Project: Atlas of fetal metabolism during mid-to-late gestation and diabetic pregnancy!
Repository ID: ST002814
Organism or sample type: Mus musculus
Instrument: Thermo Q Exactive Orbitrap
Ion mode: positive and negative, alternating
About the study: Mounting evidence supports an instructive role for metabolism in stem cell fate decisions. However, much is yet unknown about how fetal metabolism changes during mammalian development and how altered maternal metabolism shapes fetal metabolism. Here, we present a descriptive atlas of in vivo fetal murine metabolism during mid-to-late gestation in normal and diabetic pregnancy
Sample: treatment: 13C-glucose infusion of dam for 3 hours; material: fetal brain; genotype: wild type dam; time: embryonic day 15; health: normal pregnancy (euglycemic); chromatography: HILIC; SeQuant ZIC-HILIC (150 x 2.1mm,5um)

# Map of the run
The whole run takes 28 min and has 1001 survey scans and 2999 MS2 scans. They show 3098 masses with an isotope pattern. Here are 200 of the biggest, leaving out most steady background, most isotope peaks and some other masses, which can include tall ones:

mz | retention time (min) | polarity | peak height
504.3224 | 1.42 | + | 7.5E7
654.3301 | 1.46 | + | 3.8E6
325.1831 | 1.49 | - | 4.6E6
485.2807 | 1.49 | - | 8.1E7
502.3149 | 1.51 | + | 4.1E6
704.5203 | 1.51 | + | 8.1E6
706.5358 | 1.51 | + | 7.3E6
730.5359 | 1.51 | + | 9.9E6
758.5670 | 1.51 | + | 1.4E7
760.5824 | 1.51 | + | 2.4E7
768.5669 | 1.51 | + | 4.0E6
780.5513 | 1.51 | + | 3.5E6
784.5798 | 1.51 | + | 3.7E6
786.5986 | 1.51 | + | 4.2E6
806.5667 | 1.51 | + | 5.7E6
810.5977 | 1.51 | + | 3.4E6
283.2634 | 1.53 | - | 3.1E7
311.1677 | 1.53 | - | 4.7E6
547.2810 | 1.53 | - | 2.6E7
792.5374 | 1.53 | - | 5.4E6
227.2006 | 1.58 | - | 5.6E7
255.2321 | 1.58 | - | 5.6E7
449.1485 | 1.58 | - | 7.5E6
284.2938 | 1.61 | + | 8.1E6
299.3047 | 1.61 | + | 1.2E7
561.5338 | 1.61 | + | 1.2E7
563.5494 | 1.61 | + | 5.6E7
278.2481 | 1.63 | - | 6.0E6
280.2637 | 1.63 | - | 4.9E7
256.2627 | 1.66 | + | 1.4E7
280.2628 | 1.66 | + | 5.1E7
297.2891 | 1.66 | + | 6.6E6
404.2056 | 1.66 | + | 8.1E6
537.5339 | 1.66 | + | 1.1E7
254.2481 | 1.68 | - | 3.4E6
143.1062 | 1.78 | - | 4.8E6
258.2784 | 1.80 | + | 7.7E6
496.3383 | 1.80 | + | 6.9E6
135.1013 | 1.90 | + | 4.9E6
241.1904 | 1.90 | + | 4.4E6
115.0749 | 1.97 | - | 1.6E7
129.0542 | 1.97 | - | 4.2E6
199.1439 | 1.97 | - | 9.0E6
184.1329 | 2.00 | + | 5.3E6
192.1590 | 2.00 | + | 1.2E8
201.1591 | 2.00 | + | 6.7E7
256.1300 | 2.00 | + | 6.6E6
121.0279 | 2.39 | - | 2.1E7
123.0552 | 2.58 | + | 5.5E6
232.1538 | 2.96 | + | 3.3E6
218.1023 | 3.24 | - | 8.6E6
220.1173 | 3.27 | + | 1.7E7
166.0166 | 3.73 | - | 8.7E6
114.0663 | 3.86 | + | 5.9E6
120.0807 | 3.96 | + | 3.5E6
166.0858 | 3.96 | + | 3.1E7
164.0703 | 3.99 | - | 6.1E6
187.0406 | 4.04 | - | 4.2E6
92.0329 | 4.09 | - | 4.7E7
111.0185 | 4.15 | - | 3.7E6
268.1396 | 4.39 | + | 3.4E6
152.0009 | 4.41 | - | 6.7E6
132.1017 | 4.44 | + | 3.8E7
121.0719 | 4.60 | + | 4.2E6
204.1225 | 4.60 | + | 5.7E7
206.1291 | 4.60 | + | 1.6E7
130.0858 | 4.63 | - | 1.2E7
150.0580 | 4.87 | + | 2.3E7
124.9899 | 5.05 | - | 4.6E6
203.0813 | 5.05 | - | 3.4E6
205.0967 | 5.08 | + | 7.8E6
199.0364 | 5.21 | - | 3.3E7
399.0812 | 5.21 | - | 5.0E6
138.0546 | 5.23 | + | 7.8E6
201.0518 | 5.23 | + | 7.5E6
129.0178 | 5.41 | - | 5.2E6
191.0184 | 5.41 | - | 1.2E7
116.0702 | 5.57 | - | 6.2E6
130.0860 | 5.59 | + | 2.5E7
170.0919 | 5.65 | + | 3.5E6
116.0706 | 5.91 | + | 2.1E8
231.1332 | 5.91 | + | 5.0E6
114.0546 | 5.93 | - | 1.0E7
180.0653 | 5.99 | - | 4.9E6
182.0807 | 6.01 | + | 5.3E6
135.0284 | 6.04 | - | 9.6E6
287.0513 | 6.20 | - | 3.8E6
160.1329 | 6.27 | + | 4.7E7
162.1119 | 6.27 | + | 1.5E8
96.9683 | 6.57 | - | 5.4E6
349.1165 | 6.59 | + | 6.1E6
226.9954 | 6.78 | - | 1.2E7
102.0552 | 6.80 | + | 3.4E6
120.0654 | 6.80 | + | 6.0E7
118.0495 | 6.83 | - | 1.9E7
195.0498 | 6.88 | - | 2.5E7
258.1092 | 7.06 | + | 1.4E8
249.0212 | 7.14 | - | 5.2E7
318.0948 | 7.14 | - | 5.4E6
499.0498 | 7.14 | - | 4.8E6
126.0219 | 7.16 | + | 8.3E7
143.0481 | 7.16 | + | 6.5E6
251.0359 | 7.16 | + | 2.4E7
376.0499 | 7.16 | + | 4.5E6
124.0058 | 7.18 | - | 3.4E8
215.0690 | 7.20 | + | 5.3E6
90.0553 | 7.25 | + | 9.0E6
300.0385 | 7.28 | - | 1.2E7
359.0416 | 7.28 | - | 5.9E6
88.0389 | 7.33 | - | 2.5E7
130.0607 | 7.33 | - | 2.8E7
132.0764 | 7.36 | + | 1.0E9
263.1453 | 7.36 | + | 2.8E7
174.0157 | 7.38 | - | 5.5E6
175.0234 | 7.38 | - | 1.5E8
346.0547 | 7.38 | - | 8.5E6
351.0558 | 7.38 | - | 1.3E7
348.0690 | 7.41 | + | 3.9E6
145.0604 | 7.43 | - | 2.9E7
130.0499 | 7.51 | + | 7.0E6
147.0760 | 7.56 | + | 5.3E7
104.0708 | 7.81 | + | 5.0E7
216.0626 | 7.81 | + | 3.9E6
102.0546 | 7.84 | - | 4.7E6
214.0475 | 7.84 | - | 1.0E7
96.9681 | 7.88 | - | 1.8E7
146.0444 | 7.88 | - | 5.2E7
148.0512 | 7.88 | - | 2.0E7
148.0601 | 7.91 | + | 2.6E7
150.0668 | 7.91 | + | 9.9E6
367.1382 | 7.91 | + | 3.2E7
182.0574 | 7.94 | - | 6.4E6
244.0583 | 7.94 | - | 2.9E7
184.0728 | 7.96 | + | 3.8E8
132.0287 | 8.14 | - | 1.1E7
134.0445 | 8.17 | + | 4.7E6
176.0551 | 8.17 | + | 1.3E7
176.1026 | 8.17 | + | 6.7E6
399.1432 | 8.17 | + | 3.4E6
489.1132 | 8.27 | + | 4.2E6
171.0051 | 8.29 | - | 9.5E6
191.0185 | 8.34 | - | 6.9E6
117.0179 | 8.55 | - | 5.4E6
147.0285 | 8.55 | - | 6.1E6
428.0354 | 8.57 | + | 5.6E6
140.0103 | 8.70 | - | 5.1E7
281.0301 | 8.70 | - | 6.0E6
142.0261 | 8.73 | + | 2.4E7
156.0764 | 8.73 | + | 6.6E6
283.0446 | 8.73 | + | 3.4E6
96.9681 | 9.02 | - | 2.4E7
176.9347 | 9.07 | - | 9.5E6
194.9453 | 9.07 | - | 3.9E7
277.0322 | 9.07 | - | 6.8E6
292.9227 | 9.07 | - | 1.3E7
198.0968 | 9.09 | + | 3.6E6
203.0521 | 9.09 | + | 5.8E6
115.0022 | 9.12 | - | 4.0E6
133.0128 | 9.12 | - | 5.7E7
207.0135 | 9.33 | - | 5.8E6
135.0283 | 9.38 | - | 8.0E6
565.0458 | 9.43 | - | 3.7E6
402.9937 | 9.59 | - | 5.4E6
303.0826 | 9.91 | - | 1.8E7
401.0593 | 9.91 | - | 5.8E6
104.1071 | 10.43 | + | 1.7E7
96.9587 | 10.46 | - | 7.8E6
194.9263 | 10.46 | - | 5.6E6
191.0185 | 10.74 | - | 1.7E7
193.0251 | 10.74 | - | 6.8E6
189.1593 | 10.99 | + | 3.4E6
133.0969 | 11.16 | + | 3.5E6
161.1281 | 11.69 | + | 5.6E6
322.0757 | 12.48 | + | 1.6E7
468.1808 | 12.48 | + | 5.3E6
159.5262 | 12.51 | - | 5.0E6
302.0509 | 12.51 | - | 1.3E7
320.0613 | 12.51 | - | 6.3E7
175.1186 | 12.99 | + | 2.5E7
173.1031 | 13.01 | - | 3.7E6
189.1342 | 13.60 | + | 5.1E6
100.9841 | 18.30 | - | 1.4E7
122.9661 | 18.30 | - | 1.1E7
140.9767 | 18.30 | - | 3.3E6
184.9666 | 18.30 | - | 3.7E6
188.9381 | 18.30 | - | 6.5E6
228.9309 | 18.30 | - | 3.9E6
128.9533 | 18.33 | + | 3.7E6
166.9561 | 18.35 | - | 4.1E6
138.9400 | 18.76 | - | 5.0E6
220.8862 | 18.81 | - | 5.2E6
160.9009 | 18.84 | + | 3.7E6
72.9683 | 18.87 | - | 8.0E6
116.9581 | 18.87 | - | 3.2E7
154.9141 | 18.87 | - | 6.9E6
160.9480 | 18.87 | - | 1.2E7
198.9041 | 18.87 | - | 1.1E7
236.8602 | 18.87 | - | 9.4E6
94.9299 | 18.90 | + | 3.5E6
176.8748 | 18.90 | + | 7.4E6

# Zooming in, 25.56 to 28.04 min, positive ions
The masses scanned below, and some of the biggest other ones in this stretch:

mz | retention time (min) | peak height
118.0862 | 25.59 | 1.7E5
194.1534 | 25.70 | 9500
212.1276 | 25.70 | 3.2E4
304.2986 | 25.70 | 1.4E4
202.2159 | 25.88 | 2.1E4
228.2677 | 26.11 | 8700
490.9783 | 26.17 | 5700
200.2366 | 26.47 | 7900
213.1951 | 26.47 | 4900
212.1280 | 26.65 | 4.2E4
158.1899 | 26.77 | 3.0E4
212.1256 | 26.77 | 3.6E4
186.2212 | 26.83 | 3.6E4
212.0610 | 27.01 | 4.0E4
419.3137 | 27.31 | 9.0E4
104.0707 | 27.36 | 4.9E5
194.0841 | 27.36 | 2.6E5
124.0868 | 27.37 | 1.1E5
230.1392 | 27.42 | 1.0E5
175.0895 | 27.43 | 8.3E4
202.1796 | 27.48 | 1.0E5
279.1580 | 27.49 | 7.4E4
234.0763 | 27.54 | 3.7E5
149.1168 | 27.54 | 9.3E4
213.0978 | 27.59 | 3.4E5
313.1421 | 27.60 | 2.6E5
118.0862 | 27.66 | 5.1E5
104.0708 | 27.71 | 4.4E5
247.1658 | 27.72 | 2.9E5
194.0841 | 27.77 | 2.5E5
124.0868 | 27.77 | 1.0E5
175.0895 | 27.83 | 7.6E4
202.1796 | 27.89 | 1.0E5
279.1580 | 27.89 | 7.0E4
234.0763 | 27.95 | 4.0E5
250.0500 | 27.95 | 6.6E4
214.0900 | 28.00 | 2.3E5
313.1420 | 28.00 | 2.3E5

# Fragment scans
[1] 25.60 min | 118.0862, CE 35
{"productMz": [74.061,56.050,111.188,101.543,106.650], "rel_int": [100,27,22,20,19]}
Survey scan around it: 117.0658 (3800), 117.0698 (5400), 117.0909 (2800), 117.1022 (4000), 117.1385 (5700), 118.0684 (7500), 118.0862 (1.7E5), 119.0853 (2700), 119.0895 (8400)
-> The ion is C5H12NO2+.
Fragment ions:
- 74.061 C3H8NO+

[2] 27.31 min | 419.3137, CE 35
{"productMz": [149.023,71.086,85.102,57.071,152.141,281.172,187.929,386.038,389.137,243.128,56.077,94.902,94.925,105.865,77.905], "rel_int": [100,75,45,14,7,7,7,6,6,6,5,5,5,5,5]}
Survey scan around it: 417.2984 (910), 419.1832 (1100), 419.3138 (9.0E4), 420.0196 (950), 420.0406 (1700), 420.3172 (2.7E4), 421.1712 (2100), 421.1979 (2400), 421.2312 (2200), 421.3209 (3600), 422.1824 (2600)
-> Tentative composition C26H43O4+. The call may need more than this one scan.
Fragment ions:
- 149.023 C8H5O3+
- 85.102 C6H13+
- 71.086 C5H11+
- 57.071 C4H9+
Chance of each structure for C26H42O4 [M+H]+:
- Diisononyl phthalate, CC(C)CCCCCCOC(=O)c1ccccc1C(=O)OCCCCCCC(C)C: 0.22
- Maxacalcitol, C=C1C(=CC=C2CCCC3(C)C2CCC3C(C)OCCC(C)(C)O)CC(O)CC1O: 0.17
- Bis(3,5,5-trimethylhexyl) phthalate, CC(CCOC(=O)c1ccccc1C(=O)OCCC(C)CC(C)(C)C)CC(C)(C)C: 0.06
- Dinonyl phthalate, CCCCCCCCCOC(=O)c1ccccc1C(=O)OCCCCCCCCC: 0.05
- CC(C)CCCCCCCOC(=O)c1ccccc1C(=O)OCCCCCC(C)C: 0.03
- not listed: 0.47

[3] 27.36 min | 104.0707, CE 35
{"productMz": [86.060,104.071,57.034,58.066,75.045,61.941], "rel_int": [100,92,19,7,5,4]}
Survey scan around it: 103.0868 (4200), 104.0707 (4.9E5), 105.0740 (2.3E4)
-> Tentatively 3-aminoisobutanoic acid, CC(CN)C(=O)O (C4H9NO2, [M+H]+).
Fragment ions:
- 104.071 C4H10NO2+ (precursor)
- 86.060 C4H8NO+
- 75.045 C3H7O2+
- 58.066 C3H8N+
- 57.034 C3H5O+
Chance of each structure for C4H9NO2 [M+H]+:
- 3-aminoisobutanoic acid, CC(CN)C(=O)O: 0.62
- not listed: 0.38

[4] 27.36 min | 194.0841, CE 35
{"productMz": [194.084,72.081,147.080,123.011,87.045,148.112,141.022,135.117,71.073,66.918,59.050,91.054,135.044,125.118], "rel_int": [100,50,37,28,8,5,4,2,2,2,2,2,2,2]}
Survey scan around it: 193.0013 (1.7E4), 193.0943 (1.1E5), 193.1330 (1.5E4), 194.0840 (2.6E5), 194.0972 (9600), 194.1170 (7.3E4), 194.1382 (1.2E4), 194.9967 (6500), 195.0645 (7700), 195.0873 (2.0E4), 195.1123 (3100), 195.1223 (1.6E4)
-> C7H16NO3S+; most likely C7H17NO4S as [M+H-H2O]+. No structure assigned. A better scan would help confirm this.
Fragment ions:
- 194.084 C7H16NO3S+ (precursor)
- 123.011 C3H7O3S+
- 87.045 C4H7O2+
- 72.081 C4H10N+
Chance of each structure for C7H17NO4S [M+H-H2O]+:
- 3-[2-hydroxypropyl(methyl)amino]propane-1-sulfonic acid, CC(O)CN(C)CCCS(=O)(=O)O: 0.32
- not listed: 0.68

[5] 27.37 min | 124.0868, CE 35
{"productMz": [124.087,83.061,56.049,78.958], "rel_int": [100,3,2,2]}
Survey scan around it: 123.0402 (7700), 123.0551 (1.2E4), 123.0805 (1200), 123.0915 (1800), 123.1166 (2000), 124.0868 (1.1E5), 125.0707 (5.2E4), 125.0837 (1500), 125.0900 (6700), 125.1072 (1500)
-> The ion is C6H10N3+.
Fragment ions:
- 124.087 C6H10N3+ (precursor)
- 83.061 C4H7N2+
- 56.049 C3H6N+

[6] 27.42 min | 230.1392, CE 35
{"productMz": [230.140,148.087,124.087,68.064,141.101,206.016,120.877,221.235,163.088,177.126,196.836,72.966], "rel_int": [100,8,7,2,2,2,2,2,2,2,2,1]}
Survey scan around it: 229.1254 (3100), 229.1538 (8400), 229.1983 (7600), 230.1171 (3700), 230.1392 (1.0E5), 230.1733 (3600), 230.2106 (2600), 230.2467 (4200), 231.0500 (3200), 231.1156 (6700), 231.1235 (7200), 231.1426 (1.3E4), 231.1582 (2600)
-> The ion is C12H16N5+. A better scan would help confirm this.
Fragment ions:
- 230.140 C12H16N5+ (precursor)
- 177.126 C10H15N3+•
- 148.087 C8H10N3+
- 124.087 C6H10N3+

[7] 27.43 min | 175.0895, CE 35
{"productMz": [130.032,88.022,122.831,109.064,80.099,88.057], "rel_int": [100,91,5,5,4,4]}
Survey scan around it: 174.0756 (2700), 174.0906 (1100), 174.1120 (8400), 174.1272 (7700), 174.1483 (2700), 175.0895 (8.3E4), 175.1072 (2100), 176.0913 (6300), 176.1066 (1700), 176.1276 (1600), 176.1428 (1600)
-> C7H15N2OS+; most likely C7H14N2OS as [M+H]+. No structure assigned.
Fragment ions:
- 130.032 C5H8NOS+
- 109.064 C7H9O+
- 88.022 C3H6NS+
Chance of each structure for C7H14N2OS [M+H]+:
- N,N-dimethylmorpholine-4-carbothioamide, CN(C)C(=S)N1CCOCC1: 0.11
- not listed: 0.89

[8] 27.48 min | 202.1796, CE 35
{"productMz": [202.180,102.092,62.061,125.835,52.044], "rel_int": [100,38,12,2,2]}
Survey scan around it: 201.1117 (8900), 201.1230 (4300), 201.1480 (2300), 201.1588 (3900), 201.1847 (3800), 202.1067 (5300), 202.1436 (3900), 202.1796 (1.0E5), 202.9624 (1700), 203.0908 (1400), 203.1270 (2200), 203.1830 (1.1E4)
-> [M+H]+ of C11H23NO2, probably 4-Hydroxy-1-(2-hydroxyethyl)-2,2,6,6-tetramethylpiperidine, CC1(C)CC(O)CC(C)(C)N1CCO.
Fragment ions:
- 202.180 C11H24NO2+ (precursor)
- 102.092 C5H12NO+
- 62.061 C2H8NO+
Chance of each structure for C11H23NO2 [M+H]+:
- 4-Hydroxy-1-(2-hydroxyethyl)-2,2,6,6-tetramethylpiperidine, CC1(C)CC(O)CC(C)(C)N1CCO: 0.77
- not listed: 0.23

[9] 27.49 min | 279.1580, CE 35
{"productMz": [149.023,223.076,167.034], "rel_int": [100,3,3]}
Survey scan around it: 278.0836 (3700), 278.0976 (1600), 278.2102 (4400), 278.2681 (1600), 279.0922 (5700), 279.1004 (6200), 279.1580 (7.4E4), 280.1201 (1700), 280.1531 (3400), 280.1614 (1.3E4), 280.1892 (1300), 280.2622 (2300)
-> Tentatively MEHP, CCCCC(CC)COC(=O)c1ccccc1C(=O)O (C16H22O4, [M+H]+).
Fragment ions:
- 149.023 C8H5O3+
Chance of each structure for C16H22O4 [M+H]+:
- MEHP, CCCCC(CC)COC(=O)c1ccccc1C(=O)O: 0.65
- Octyl hydrogen phthalate, CCCCCCCCOC(=O)c1ccccc1C(=O)O: 0.04
- not listed: 0.31

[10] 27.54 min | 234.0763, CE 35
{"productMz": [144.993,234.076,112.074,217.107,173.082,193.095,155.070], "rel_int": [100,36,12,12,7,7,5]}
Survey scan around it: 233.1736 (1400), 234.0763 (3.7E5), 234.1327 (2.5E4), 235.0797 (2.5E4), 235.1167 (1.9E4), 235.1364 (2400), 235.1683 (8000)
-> Tentatively C[N+](C)(CCO)CCCS(=O)(=O)[O-] (C7H17NO4S, [M+Na]+).
Fragment ions:
- 234.076 C7H17NNaO4S+ (precursor)
- 144.993 C3H6NaO3S+
- 112.074 C4H11NNaO+
Chance of each structure for C7H17NO4S [M+Na]+:
- C[N+](C)(CCO)CCCS(=O)(=O)[O-]: 0.58
- not listed: 0.42

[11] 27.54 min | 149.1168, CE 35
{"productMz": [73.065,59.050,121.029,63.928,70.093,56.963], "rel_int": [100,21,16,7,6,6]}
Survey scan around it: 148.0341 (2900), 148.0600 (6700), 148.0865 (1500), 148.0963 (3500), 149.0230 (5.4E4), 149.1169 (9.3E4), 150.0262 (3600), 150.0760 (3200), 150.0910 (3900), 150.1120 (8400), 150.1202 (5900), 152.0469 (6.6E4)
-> The ion is C7H17O3+. A better scan would help confirm this.
Fragment ions:
- 73.065 C4H9O+
- 59.050 C3H7O+

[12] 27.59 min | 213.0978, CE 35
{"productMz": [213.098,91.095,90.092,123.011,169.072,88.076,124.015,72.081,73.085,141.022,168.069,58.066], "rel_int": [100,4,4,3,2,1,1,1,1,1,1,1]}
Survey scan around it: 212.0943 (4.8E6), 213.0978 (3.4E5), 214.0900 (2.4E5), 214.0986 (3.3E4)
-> The ion is C7H18NO4S+. What was isolated is the M+1 isotope of that ion.

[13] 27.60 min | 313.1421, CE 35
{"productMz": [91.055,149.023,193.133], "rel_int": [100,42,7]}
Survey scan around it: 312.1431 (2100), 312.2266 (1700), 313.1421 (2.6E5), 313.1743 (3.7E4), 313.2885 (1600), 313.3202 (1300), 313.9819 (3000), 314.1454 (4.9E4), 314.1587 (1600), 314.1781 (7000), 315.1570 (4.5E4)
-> [M+H]+ of C19H20O4; probably Benzyl butyl phthalate, CCCCOC(=O)c1ccccc1C(=O)OCc1ccccc1 or a near isomer.
Fragment ions:
- 149.023 C8H5O3+
- 91.055 C7H7+

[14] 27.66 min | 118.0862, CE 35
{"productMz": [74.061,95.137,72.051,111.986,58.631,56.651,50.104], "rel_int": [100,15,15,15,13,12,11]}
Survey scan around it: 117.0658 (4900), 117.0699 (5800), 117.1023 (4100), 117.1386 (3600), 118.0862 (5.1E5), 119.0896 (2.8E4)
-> Tentative composition C5H12NO2+.
Fragment ions:
- 74.061 C3H8NO+

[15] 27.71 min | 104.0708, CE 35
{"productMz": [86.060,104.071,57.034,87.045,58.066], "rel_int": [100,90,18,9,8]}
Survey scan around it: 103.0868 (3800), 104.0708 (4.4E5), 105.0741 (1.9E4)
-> Tentatively 3-aminoisobutanoic acid, CC(CN)C(=O)O (C4H9NO2, [M+H]+).
Fragment ions:
- 104.071 C4H10NO2+ (precursor)
- 87.045 C4H7O2+
- 86.060 C4H8NO+
- 58.066 C3H8N+
- 57.034 C3H5O+
Chance of each structure for C4H9NO2 [M+H]+:
- 3-aminoisobutanoic acid, CC(CN)C(=O)O: 0.62
- not listed: 0.38

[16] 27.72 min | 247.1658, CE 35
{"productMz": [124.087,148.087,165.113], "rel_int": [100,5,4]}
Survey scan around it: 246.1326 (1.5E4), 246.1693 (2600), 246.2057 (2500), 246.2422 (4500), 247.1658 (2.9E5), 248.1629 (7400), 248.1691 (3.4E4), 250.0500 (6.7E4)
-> Tentative composition C12H19N6+.
Fragment ions:
- 148.087 C8H10N3+
- 124.087 C6H10N3+

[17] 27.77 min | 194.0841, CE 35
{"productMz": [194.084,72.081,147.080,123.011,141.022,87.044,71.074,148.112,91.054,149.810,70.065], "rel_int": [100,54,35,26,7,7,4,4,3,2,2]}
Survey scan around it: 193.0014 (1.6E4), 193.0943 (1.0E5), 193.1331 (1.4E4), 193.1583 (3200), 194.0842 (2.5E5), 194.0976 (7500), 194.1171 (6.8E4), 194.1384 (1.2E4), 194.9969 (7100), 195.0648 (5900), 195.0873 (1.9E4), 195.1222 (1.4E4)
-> C7H16NO3S+; most likely C7H17NO4S as [M+H-H2O]+. No structure assigned. A better scan would help confirm this.
Fragment ions:
- 194.084 C7H16NO3S+ (precursor)
- 123.011 C3H7O3S+
- 91.054 C7H7+
- 87.044 C4H7O2+
- 72.081 C4H10N+
Chance of each structure for C7H17NO4S [M+H-H2O]+:
- 3-[2-hydroxypropyl(methyl)amino]propane-1-sulfonic acid, CC(O)CN(C)CCCS(=O)(=O)O: 0.32
- not listed: 0.68

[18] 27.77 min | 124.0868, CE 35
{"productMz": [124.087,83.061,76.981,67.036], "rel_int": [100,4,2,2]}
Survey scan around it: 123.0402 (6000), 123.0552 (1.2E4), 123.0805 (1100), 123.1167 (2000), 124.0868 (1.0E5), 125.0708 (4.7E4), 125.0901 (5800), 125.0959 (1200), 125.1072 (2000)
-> Tentative composition C6H10N3+. May be an in-source fragment.
Fragment ions:
- 124.087 C6H10N3+ (precursor)
- 83.061 C4H7N2+

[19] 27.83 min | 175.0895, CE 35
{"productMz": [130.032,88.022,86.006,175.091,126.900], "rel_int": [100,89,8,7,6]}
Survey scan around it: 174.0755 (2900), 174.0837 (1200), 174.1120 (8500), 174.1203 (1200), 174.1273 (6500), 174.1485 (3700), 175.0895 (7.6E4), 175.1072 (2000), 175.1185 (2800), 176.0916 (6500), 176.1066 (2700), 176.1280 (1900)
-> Tentatively N,N-dimethylmorpholine-4-carbothioamide, CN(C)C(=S)N1CCOCC1 (C7H14N2OS, [M+H]+).
Fragment ions:
- 175.091 C7H15N2OS+ (precursor)
- 130.032 C5H8NOS+
- 88.022 C3H6NS+
- 86.006 C3H4NS+
Chance of each structure for C7H14N2OS [M+H]+:
- N,N-dimethylmorpholine-4-carbothioamide, CN(C)C(=S)N1CCOCC1: 0.59
- not listed: 0.41

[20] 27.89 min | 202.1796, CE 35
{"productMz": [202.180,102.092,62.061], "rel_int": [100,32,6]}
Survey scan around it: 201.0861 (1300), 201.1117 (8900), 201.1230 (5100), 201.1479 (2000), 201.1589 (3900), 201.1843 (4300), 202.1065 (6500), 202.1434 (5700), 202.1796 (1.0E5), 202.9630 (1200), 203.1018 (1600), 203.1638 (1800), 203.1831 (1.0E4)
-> [M+H]+ of C11H23NO2; probably 4-Hydroxy-1-(2-hydroxyethyl)-2,2,6,6-tetramethylpiperidine, CC1(C)CC(O)CC(C)(C)N1CCO or a near isomer.
Fragment ions:
- 202.180 C11H24NO2+ (precursor)
- 102.092 C5H12NO+
- 62.061 C2H8NO+
Chance of each structure for C11H23NO2 [M+H]+:
- 4-Hydroxy-1-(2-hydroxyethyl)-2,2,6,6-tetramethylpiperidine, CC1(C)CC(O)CC(C)(C)N1CCO: 0.35
- not listed: 0.65

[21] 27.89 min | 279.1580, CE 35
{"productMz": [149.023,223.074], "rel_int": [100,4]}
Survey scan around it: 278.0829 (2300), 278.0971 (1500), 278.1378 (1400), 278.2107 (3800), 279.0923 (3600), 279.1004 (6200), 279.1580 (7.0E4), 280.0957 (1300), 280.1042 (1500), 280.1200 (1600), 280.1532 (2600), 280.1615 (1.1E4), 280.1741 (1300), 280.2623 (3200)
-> C16H23O4+; most likely C16H22O4 as [M+H]+. No structure assigned.
Fragment ions:
- 149.023 C8H5O3+
Chance of each structure for C16H22O4 [M+H]+:
- Dibutyl phthalate, CCCCOC(=O)c1ccccc1C(=O)OCCCC: 0.27
- Diisobutyl phthalate, CC(C)COC(=O)c1ccccc1C(=O)OCC(C)C: 0.06
- MEHP, CCCCC(CC)COC(=O)c1ccccc1C(=O)O: 0.03
- Octyl hydrogen phthalate, CCCCCCCCOC(=O)c1ccccc1C(=O)O: 0.03
- not listed: 0.61

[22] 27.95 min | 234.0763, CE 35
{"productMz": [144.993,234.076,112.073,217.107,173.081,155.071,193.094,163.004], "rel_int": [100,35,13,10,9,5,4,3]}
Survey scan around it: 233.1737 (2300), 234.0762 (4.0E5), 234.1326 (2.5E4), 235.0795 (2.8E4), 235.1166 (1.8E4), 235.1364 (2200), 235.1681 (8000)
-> Tentatively C[N+](C)(CCO)CCCS(=O)(=O)[O-] (C7H17NO4S, [M+Na]+). Class: Organic sulfonic acids and derivatives.
Fragment ions:
- 234.076 C7H17NNaO4S+ (precursor)
- 144.993 C3H6NaO3S+
- 112.073 C4H11NNaO+
Chance of each structure for C7H17NO4S [M+Na]+:
- C[N+](C)(CCO)CCCS(=O)(=O)[O-]: 0.59
- not listed: 0.41

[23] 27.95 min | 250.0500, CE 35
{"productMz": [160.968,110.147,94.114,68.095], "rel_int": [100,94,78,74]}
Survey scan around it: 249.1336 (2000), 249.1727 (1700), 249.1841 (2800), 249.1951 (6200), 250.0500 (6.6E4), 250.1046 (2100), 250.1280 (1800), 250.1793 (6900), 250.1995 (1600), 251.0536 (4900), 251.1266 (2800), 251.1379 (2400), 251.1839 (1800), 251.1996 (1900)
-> Tentative composition C7H17KNO4S+. This ion alone may not settle the call. Some main peaks are unassigned, so the spectrum may be mixed.

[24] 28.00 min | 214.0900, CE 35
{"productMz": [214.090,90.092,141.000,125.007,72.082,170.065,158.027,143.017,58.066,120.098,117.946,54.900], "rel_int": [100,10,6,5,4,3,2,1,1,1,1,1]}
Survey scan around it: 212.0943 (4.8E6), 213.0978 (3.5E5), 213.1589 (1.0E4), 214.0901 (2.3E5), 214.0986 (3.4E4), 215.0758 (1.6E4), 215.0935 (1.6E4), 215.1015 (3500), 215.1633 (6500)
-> Precursor loses C4H8 to 158.027. Fragments with one fitting formula: 90.092 C4H12NO+, 72.082 C4H10N+, 58.066 C3H8N+. No confident formula. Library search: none.

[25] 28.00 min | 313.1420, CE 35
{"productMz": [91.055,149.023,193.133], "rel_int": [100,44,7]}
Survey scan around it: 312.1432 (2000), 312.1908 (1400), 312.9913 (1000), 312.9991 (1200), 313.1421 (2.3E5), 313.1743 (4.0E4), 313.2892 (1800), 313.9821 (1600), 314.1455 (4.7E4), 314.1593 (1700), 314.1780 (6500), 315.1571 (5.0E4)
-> [M+H]+ of C19H20O4; probably Benzyl butyl phthalate, CCCCOC(=O)c1ccccc1C(=O)OCc1ccccc1 or a near isomer.
Fragment ions:
- 149.023 C8H5O3+
- 91.055 C7H7+

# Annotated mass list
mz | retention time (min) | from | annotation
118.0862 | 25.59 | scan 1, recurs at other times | C5H12NO2+ (perhaps background, or a peak's tail)
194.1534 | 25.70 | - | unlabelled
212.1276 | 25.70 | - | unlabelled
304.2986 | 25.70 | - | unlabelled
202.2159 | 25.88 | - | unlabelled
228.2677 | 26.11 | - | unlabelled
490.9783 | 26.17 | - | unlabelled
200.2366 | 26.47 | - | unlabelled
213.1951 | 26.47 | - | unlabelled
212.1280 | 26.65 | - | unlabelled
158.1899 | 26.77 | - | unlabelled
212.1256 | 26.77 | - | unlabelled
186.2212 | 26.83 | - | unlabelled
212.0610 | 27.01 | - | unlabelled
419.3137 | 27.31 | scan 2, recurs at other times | tentatively C26H43O4+ (perhaps background, or a peak's tail)
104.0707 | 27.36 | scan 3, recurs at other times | tentatively 3-aminoisobutanoic acid, C4H9NO2 [M+H]+ (perhaps background, or a peak's tail)
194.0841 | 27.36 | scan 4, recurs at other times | probably C7H17NO4S [M+H-H2O]+ (perhaps background, or a peak's tail)
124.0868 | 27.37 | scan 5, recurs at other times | C6H10N3+ (perhaps background, or a peak's tail)
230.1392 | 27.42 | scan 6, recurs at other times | probably C12H16N5+ (perhaps background, or a peak's tail)
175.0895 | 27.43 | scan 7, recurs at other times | probably C7H14N2OS [M+H]+ (perhaps background, or a peak's tail)
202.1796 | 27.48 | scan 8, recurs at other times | likely 4-Hydroxy-1-(2-hydroxyethyl)-2,2,6,6-tetramethylpiperidine, C11H23NO2 [M+H]+, usually a lab contaminant (perhaps background, or a peak's tail)
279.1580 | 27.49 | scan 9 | tentatively MEHP, C16H22O4 [M+H]+, usually a lab contaminant
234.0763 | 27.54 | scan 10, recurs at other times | tentatively C[N+](C)(CCO)CCCS(=O)(=O)[O-], C7H17NO4S [M+Na]+, usually a lab contaminant (perhaps background, or a peak's tail)
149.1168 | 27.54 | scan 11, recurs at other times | probably C7H17O3+ (perhaps background, or a peak's tail)
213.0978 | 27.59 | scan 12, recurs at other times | perhaps an isotope peak of C7H18NO4S+ (perhaps background, or a peak's tail)
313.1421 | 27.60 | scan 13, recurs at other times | likely Benzyl butyl phthalate or an isomer, C19H20O4 [M+H]+, usually a lab contaminant (perhaps background, or a peak's tail)
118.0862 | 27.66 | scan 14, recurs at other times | tentatively C5H12NO2+ (perhaps background, or a peak's tail)
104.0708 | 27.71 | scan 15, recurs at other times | tentatively 3-aminoisobutanoic acid, C4H9NO2 [M+H]+ (perhaps background, or a peak's tail)
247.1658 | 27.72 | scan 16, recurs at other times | tentatively C12H19N6+ (perhaps background, or a peak's tail)
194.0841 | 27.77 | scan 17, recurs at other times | probably C7H17NO4S [M+H-H2O]+ (perhaps background, or a peak's tail)
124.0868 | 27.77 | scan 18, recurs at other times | tentatively C6H10N3+ (perhaps background, or a peak's tail)
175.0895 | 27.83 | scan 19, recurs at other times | tentatively N,N-dimethylmorpholine-4-carbothioamide, C7H14N2OS [M+H]+ (perhaps background, or a peak's tail)
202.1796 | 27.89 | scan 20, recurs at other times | likely 4-Hydroxy-1-(2-hydroxyethyl)-2,2,6,6-tetramethylpiperidine or an isomer, C11H23NO2 [M+H]+, usually a lab contaminant (perhaps background, or a peak's tail)
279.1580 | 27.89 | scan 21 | probably C16H22O4 [M+H]+
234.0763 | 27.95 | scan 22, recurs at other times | tentatively C[N+](C)(CCO)CCCS(=O)(=O)[O-], C7H17NO4S [M+Na]+, usually a lab contaminant (perhaps background, or a peak's tail)
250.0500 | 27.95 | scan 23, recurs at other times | tentatively C7H17KNO4S+ (the spectrum may be mixed) (perhaps background, or a peak's tail)
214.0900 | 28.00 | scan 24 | unlabelled
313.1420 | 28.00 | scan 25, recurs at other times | likely Benzyl butyl phthalate or an isomer, C19H20O4 [M+H]+, usually a lab contaminant (perhaps background, or a peak's tail)